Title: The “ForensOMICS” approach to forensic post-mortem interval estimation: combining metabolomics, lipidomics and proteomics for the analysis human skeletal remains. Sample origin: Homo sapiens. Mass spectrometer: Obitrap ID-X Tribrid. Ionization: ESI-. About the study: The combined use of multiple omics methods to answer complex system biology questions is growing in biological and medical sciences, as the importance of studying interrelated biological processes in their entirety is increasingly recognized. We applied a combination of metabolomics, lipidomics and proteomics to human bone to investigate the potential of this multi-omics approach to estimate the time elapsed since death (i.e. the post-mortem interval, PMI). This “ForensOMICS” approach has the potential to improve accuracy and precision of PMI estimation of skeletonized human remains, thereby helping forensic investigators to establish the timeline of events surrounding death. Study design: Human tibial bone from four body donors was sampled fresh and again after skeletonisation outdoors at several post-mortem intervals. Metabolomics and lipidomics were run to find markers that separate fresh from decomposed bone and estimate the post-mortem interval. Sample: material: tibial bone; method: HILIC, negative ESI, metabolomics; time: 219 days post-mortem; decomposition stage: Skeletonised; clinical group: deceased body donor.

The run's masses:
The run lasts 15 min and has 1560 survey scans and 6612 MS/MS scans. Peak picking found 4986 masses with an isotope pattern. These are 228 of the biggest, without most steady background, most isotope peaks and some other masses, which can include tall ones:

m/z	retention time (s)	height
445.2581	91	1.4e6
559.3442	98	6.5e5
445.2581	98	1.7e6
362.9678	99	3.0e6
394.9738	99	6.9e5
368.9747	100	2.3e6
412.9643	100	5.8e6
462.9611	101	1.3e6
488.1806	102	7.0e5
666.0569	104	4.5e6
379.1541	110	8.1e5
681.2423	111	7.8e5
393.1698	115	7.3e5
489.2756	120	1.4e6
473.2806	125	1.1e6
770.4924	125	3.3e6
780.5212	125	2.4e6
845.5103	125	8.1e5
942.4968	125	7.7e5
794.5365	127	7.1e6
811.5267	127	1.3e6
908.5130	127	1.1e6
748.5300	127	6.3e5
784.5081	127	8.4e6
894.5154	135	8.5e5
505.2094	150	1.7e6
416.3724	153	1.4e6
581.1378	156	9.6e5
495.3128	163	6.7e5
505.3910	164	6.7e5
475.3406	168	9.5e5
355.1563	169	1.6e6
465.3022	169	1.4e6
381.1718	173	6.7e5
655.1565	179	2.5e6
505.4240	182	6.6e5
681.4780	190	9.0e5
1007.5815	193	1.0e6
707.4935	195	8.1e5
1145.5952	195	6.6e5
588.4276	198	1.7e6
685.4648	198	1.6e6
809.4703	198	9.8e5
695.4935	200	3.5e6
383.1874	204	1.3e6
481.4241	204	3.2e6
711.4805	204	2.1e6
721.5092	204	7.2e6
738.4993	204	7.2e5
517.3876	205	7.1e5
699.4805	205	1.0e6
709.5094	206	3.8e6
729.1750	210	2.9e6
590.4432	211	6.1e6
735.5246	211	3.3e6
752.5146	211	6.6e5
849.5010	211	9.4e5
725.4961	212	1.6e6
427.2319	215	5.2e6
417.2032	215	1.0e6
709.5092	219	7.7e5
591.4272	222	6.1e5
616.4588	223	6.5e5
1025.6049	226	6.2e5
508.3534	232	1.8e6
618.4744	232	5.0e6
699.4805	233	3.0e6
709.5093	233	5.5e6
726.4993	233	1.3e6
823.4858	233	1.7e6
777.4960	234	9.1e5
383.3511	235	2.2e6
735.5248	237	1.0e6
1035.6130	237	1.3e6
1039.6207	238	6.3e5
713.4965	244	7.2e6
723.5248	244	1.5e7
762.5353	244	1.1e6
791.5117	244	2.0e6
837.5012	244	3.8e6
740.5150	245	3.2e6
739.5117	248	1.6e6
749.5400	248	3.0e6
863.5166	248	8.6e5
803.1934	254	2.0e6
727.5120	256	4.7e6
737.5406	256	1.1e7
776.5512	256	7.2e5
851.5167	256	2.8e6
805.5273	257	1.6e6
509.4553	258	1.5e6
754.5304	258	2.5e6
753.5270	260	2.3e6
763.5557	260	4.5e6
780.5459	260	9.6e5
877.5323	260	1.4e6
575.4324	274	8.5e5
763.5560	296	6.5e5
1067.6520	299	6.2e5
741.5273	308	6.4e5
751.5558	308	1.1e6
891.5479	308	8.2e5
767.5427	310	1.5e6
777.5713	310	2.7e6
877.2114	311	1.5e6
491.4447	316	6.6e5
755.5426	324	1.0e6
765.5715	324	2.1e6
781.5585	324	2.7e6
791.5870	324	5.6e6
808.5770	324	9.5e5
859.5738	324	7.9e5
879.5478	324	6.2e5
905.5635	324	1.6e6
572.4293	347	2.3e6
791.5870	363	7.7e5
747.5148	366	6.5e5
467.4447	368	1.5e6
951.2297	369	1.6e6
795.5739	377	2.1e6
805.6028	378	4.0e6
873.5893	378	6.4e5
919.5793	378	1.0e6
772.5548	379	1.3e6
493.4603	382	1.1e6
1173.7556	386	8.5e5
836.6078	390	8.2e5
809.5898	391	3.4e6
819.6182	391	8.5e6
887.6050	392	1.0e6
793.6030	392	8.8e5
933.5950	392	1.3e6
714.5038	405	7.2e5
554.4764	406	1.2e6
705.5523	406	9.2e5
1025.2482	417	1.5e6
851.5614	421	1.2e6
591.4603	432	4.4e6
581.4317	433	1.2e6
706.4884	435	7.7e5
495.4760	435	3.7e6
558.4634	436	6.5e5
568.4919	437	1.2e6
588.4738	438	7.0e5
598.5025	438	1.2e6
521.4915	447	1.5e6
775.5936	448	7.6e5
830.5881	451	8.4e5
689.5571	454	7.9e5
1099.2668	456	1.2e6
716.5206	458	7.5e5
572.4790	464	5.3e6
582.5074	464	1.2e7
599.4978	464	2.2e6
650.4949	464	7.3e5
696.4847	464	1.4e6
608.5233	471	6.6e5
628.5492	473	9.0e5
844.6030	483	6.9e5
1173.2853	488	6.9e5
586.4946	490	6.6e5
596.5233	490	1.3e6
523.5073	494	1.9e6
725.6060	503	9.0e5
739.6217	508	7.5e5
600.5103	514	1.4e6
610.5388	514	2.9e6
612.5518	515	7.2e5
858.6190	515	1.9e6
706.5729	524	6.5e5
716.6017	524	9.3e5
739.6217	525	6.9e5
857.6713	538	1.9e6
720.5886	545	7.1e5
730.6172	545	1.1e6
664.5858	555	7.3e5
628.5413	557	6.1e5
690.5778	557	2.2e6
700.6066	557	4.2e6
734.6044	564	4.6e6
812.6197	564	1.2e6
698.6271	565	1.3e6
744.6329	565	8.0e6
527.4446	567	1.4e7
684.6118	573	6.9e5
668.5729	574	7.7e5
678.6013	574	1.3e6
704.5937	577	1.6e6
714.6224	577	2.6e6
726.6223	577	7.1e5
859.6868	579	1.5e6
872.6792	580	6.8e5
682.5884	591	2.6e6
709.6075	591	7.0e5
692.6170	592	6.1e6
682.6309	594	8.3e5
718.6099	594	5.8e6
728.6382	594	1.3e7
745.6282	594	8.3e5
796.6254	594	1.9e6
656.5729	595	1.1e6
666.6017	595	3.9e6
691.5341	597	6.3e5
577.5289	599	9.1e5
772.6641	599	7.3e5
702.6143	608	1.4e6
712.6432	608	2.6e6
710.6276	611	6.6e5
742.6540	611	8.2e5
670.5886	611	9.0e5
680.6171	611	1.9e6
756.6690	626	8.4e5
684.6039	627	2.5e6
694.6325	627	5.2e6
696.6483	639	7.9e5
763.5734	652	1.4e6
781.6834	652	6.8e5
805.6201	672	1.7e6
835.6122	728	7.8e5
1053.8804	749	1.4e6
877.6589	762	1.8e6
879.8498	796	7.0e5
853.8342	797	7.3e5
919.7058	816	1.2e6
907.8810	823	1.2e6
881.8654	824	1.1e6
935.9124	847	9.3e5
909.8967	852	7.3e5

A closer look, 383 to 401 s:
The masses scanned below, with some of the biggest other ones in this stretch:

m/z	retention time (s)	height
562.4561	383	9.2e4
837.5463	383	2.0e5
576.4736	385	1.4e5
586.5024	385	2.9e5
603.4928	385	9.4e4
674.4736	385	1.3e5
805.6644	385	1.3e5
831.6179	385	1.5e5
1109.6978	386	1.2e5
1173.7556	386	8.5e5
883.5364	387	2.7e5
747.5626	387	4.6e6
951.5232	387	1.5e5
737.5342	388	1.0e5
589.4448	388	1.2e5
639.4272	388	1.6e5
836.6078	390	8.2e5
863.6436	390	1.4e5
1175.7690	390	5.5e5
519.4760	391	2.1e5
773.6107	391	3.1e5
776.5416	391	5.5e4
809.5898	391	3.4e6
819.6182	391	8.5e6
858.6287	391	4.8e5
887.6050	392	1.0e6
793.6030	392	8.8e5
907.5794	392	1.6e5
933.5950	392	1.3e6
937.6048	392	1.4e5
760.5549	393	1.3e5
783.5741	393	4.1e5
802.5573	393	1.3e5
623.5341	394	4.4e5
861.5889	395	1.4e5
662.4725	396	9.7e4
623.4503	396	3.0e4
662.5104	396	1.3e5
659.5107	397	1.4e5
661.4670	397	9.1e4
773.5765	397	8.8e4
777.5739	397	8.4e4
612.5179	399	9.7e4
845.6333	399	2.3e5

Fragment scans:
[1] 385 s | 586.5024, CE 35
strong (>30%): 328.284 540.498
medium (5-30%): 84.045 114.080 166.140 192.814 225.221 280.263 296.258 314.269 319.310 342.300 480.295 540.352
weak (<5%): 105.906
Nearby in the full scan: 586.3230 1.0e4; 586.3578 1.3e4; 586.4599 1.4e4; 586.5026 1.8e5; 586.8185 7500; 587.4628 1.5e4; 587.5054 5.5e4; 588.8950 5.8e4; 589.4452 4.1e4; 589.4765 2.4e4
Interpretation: The ion is C34H68NO6-. Estimated probability 1.00. Likely class: Sphingolipids.
Fragment ions: 84.045 = C4H6NO-; 225.221 = C15H29O-; 280.263 = C18H34NO-; 296.258 = C18H34NO2-; 314.269 = C18H36NO3-; 328.284 = C19H38NO3-; 342.300 = C20H40NO3-; 540.498 = C33H66NO4- loss of CH2O2

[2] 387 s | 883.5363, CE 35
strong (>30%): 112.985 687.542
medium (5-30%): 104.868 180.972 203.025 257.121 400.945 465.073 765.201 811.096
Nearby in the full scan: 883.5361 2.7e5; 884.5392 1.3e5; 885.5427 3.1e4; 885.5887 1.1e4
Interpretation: Tentative composition C47H80O13P-. A better scan would help confirm this. Much of the strong signal is not assigned to this ion.

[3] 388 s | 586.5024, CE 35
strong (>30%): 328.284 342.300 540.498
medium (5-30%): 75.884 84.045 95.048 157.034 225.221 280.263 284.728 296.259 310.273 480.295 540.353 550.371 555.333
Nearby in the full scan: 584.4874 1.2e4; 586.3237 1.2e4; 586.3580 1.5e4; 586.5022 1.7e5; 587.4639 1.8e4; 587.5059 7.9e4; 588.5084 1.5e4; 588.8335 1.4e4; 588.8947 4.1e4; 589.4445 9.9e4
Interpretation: The ion is C34H68NO6-. Estimated probability 1.00.
Fragment ions: 84.045 = C4H6NO-; 225.221 = C15H29O-; 280.263 = C18H34NO-; 296.259 = C18H34NO2-; 310.273 = C19H36NO2-; 328.284 = C19H38NO3-; 342.300 = C20H40NO3-; 540.498 = C33H66NO4- loss of CH2O2

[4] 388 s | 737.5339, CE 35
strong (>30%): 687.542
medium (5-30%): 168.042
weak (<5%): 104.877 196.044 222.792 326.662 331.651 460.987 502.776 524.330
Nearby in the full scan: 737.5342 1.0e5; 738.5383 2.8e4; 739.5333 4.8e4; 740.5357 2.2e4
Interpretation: Tentative composition C39H72F3N2O7-. This ion alone may not settle the call. Much of the strong signal is not assigned to this ion.

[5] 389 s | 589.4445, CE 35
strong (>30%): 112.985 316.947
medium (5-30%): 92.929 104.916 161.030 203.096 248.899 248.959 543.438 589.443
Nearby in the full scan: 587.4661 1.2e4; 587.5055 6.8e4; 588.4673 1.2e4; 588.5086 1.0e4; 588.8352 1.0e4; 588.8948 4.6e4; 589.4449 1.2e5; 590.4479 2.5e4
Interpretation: Tentative composition C36H61O6-. A better scan would help confirm this. Much of the strong signal is not assigned to this ion.

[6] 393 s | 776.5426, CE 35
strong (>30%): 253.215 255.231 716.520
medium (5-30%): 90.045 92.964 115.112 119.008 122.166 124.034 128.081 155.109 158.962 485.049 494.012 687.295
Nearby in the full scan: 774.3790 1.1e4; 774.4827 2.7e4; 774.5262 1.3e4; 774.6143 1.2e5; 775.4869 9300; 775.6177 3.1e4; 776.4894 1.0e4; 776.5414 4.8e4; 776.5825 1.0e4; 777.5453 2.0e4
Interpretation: [M+HCOO]- of PC 16:0_16:1, C40H78NO8P (rule-based lipid annotation).
Fragment ions: 115.112 = C7H15O-; 253.215 = C16H29O2-; 255.231 = C16H31O2-; 716.520 = C39H75NO8P- loss of C2H4O2

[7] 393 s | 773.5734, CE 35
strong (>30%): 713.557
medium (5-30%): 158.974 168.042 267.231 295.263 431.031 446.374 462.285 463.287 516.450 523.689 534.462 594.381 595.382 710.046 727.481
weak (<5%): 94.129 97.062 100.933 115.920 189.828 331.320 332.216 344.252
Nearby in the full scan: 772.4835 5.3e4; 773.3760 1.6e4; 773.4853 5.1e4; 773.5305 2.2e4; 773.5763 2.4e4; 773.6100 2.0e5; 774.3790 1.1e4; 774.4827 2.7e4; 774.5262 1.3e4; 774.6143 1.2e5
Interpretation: [M+HCOO]- of SM 36:2;O2, C41H81N2O6P. Estimated probability 0.92.
Fragment ions: 168.042 = C4H11NO4P-; 267.231 = C17H31O2-; 295.263 = C19H35O2-; 331.320 = C20H43O3-; 446.374 = C25H53NO3P-; 516.450 = C30H63NO3P-; 534.462 = C30H65NO4P-; 713.557 = C40H78N2O6P- loss of C2H4O2

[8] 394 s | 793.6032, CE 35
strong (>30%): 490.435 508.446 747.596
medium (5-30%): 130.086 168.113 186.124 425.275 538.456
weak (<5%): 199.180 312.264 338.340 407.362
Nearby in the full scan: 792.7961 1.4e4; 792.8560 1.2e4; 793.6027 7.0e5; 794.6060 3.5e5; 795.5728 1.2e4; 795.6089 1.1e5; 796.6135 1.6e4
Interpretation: Tentative composition C42H86N2O9P-. A better scan would help confirm this. Estimated probability 0.73.
Fragment ions: 130.086 = C6H12NO2-; 490.435 = C28H61NO3P-; 508.446 = C28H63NO4P-; 538.456 = C29H65NO5P-; 747.596 = C41H84N2O7P- loss of CH2O2

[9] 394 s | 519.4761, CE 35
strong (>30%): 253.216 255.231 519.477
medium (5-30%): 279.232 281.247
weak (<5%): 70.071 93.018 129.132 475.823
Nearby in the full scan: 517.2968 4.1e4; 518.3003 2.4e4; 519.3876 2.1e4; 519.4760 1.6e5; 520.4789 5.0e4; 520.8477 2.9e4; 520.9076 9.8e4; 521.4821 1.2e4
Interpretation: Ion C34H63O3-, likely [M-H]- of C34H64O3; structure open. Estimated probability 0.96.
Structure candidates for C34H64O3 [M-H]-, most likely first: [(Z,12R)-12-hydroxyoctadec-9-enyl] (Z)-hexadec-9-enoate, CCCCCCC=CCCCCCCCC(=O)OCCCCCCCCC=CCC(O)CCCCCC, p=20%; [(Z)-hexadec-9-enoyl] octadecanoate, CCCCCCC=CCCCCCCCC(=O)OC(=O)CCCCCCCCCCCCCCCCC, p=12%; 16-hydroxyhexadecyl (9Z,12Z)-octadeca-9,12-dienoate, CCCCCC=CCC=CCCCCCCCC(=O)OCCCCCCCCCCCCCCCCO, p=6%; something else, p=62%
Fragment ions: 253.216 = C16H29O2-; 255.231 = C16H31O2-; 279.232 = C18H31O2-; 281.247 = C18H33O2-; 519.477 = C34H63O3- (precursor)

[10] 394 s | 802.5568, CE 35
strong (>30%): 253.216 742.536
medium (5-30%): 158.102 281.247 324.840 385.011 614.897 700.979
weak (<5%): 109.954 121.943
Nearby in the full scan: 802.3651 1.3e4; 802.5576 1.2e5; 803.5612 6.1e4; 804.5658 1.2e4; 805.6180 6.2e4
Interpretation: Level 3: PC 16:1_18:1 | C42H80NO8P | [M+HCOO]-.
Fragment ions: 253.216 = C16H29O2-; 281.247 = C18H33O2-; 742.536 = C41H77NO8P- loss of C2H4O2

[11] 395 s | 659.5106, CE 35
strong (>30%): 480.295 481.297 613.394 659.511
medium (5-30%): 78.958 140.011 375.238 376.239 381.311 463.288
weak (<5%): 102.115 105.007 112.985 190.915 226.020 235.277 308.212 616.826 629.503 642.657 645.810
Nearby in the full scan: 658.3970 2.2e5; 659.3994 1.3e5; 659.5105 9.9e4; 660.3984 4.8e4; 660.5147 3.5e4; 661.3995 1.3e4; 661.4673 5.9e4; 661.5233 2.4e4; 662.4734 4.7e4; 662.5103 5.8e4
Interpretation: Tentative composition C36H72N2O6P-. Much of the strong signal is not assigned to this ion. The spectrum may be mixed.

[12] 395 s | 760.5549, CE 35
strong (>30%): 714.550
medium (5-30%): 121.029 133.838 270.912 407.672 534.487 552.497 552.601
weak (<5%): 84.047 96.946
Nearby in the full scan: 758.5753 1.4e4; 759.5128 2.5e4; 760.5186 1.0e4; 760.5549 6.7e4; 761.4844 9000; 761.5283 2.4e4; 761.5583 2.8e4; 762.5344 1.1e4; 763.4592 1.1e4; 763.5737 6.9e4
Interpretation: The ion is C41H78NO11-. Estimated probability 0.98.
Fragment ions: 121.029 = C7H5O2-; 534.487 = C34H64NO3-; 552.497 = C34H66NO4-; 714.550 = C40H76NO9- loss of CH2O2

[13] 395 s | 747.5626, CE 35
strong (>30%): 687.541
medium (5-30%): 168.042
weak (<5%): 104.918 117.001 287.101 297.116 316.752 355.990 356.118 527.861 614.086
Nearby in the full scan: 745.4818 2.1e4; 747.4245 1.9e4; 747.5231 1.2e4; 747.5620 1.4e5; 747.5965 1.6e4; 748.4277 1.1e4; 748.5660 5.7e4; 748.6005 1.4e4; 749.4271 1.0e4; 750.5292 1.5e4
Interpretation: Lipid: SM 34:1;O2 (C39H79N2O6P, [M+HCOO]-). Sum composition; the individual chains are not resolved.
Fragment ions: 168.042 = C4H11NO4P-; 687.541 = C38H76N2O6P- loss of C2H4O2

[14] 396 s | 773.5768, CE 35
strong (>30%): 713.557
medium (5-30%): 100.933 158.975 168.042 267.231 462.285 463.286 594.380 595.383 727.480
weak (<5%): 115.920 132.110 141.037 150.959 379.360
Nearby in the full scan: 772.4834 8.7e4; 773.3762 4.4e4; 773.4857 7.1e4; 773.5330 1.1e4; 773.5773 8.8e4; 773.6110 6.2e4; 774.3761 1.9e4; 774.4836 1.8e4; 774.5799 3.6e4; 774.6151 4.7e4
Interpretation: [M+HCOO]- of SM 36:2;O2, C41H81N2O6P. Estimated probability 0.95.
Fragment ions: 168.042 = C4H11NO4P-; 267.231 = C17H31O2-; 463.286 = C23H44O7P-; 713.557 = C40H78N2O6P- loss of C2H4O2

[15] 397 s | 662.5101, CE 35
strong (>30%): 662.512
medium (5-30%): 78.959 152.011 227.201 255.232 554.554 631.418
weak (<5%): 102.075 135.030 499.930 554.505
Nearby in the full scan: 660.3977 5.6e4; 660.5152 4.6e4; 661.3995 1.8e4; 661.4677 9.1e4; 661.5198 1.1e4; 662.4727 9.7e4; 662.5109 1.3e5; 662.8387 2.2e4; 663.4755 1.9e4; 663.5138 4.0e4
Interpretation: Ion C36H73NO7P-, likely [M-H]- of C36H74NO7P; structure open. Estimated probability 0.83. Likely class: Glycerophospholipids.
Fragment ions: 78.959 = O3P-; 152.011 = C3H7NO4P-; 227.201 = C14H27O2-; 255.232 = C16H31O2-; 554.554 = C35H72NO3-; 662.512 = C36H73NO7P- (precursor)

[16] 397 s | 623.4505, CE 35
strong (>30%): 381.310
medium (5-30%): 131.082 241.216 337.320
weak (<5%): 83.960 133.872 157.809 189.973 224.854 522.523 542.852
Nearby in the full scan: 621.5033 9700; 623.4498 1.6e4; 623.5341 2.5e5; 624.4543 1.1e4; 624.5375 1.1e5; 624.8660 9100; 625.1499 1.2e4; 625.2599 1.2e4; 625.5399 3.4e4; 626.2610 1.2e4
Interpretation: Tentative composition C34H62F3O6-. This ion alone may not settle the call. Much of the strong signal is not assigned to this ion. The spectrum may be mixed.

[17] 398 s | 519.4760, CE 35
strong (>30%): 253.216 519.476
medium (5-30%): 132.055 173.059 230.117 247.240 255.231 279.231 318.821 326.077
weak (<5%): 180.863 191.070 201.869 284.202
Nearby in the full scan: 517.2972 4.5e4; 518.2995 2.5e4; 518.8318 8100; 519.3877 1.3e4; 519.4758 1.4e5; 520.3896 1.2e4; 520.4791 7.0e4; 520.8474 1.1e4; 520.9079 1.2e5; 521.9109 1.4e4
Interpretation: Ion C34H63O3-, likely [M-H]- of C34H64O3; structure open. Estimated probability 0.92.
Structure candidates for C34H64O3 [M-H]-, most likely first: [(Z,12R)-12-hydroxyoctadec-9-enyl] (Z)-hexadec-9-enoate, CCCCCCC=CCCCCCCCC(=O)OCCCCCCCCC=CCC(O)CCCCCC, p=20%; [(Z)-hexadec-9-enoyl] octadecanoate, CCCCCCC=CCCCCCCCC(=O)OC(=O)CCCCCCCCCCCCCCCCC, p=12%; 16-hydroxyhexadecyl (9Z,12Z)-octadeca-9,12-dienoate, CCCCCC=CCC=CCCCCCCCC(=O)OCCCCCCCCCCCCCCCCO, p=6%; something else, p=62%
Fragment ions: 247.240 = C18H31-; 253.216 = C16H29O2-; 255.231 = C16H31O2-; 279.231 = C18H31O2-; 519.476 = C34H63O3- (precursor)

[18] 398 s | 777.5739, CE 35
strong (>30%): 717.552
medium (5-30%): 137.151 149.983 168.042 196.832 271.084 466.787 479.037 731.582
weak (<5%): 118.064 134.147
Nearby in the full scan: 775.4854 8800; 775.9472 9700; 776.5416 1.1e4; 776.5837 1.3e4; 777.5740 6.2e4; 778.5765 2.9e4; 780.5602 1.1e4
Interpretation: Tentative composition C41H82N2O9P-. Estimated probability 0.66.
Fragment ions: 118.064 = C8H8N-; 168.042 = C4H11NO4P-; 717.552 = C39H78N2O7P- loss of C2H4O2

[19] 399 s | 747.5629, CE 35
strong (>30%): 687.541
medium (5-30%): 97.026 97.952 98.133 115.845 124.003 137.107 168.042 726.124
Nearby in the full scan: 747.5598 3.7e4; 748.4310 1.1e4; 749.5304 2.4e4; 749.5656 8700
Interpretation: [M+HCOO]- of SM 34:1;O2, C39H79N2O6P (rule-based lipid annotation).
Fragment ions: 137.107 = C8H13N2-; 168.042 = C4H11NO4P-; 687.541 = C38H76N2O6P- loss of C2H4O2

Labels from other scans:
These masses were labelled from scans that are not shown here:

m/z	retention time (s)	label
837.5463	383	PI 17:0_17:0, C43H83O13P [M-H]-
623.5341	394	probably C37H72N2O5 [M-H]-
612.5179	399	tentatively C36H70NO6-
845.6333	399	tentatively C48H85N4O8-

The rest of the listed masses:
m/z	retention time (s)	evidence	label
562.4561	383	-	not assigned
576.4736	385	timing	probably [M+Cl]- of the molecule that gives 586.5024 (C33H67NO4)
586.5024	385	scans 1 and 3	C34H68NO6-, which with 576.4736 and 603.4928 fits [M+HCOO]- of C33H67NO4
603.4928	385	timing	probably [M+NO3]- of the molecule that gives 586.5024 (C33H67NO4)
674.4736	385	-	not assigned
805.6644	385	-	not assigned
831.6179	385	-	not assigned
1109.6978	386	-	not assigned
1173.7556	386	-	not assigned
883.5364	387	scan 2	tentatively C47H80O13P- (the spectrum may be mixed)
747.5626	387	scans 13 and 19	SM 34:1;O2, C39H79N2O6P [M+HCOO]-
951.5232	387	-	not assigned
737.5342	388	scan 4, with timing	tentatively C39H72F3N2O7- (the spectrum may be mixed), though it may just be [M+Cl]- of the molecule that gives 747.5626 (SM 34:1;O2)
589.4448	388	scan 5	tentatively C36H61O6- (the spectrum may be mixed)
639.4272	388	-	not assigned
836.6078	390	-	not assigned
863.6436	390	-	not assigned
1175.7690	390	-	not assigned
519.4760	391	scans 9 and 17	probably C34H64O3 [M-H]-
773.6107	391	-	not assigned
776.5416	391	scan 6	PC 16:0_16:1, C40H78NO8P [M+HCOO]-
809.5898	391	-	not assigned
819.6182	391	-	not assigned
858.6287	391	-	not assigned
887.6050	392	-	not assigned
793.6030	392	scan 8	tentatively C42H86N2O9P-
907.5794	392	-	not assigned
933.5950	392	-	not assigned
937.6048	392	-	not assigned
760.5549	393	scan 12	C41H78NO11-
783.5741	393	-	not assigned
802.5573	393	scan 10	PC 16:1_18:1, C42H80NO8P [M+HCOO]-
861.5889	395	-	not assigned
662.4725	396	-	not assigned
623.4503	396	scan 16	tentatively C34H62F3O6- (the spectrum may be mixed)
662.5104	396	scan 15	probably C36H74NO7P [M-H]-
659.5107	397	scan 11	tentatively C36H72N2O6P- (the spectrum may be mixed)
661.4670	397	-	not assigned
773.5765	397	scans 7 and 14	SM 36:2;O2, C41H81N2O6P [M+HCOO]-
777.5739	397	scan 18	tentatively C41H82N2O9P-

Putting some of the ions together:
- At 385 s, 3 masses probably come from one molecule, C33H67NO4: 586.5024 [M+HCOO]-, 576.4736 [M+Cl]- and 603.4928 [M+NO3]-.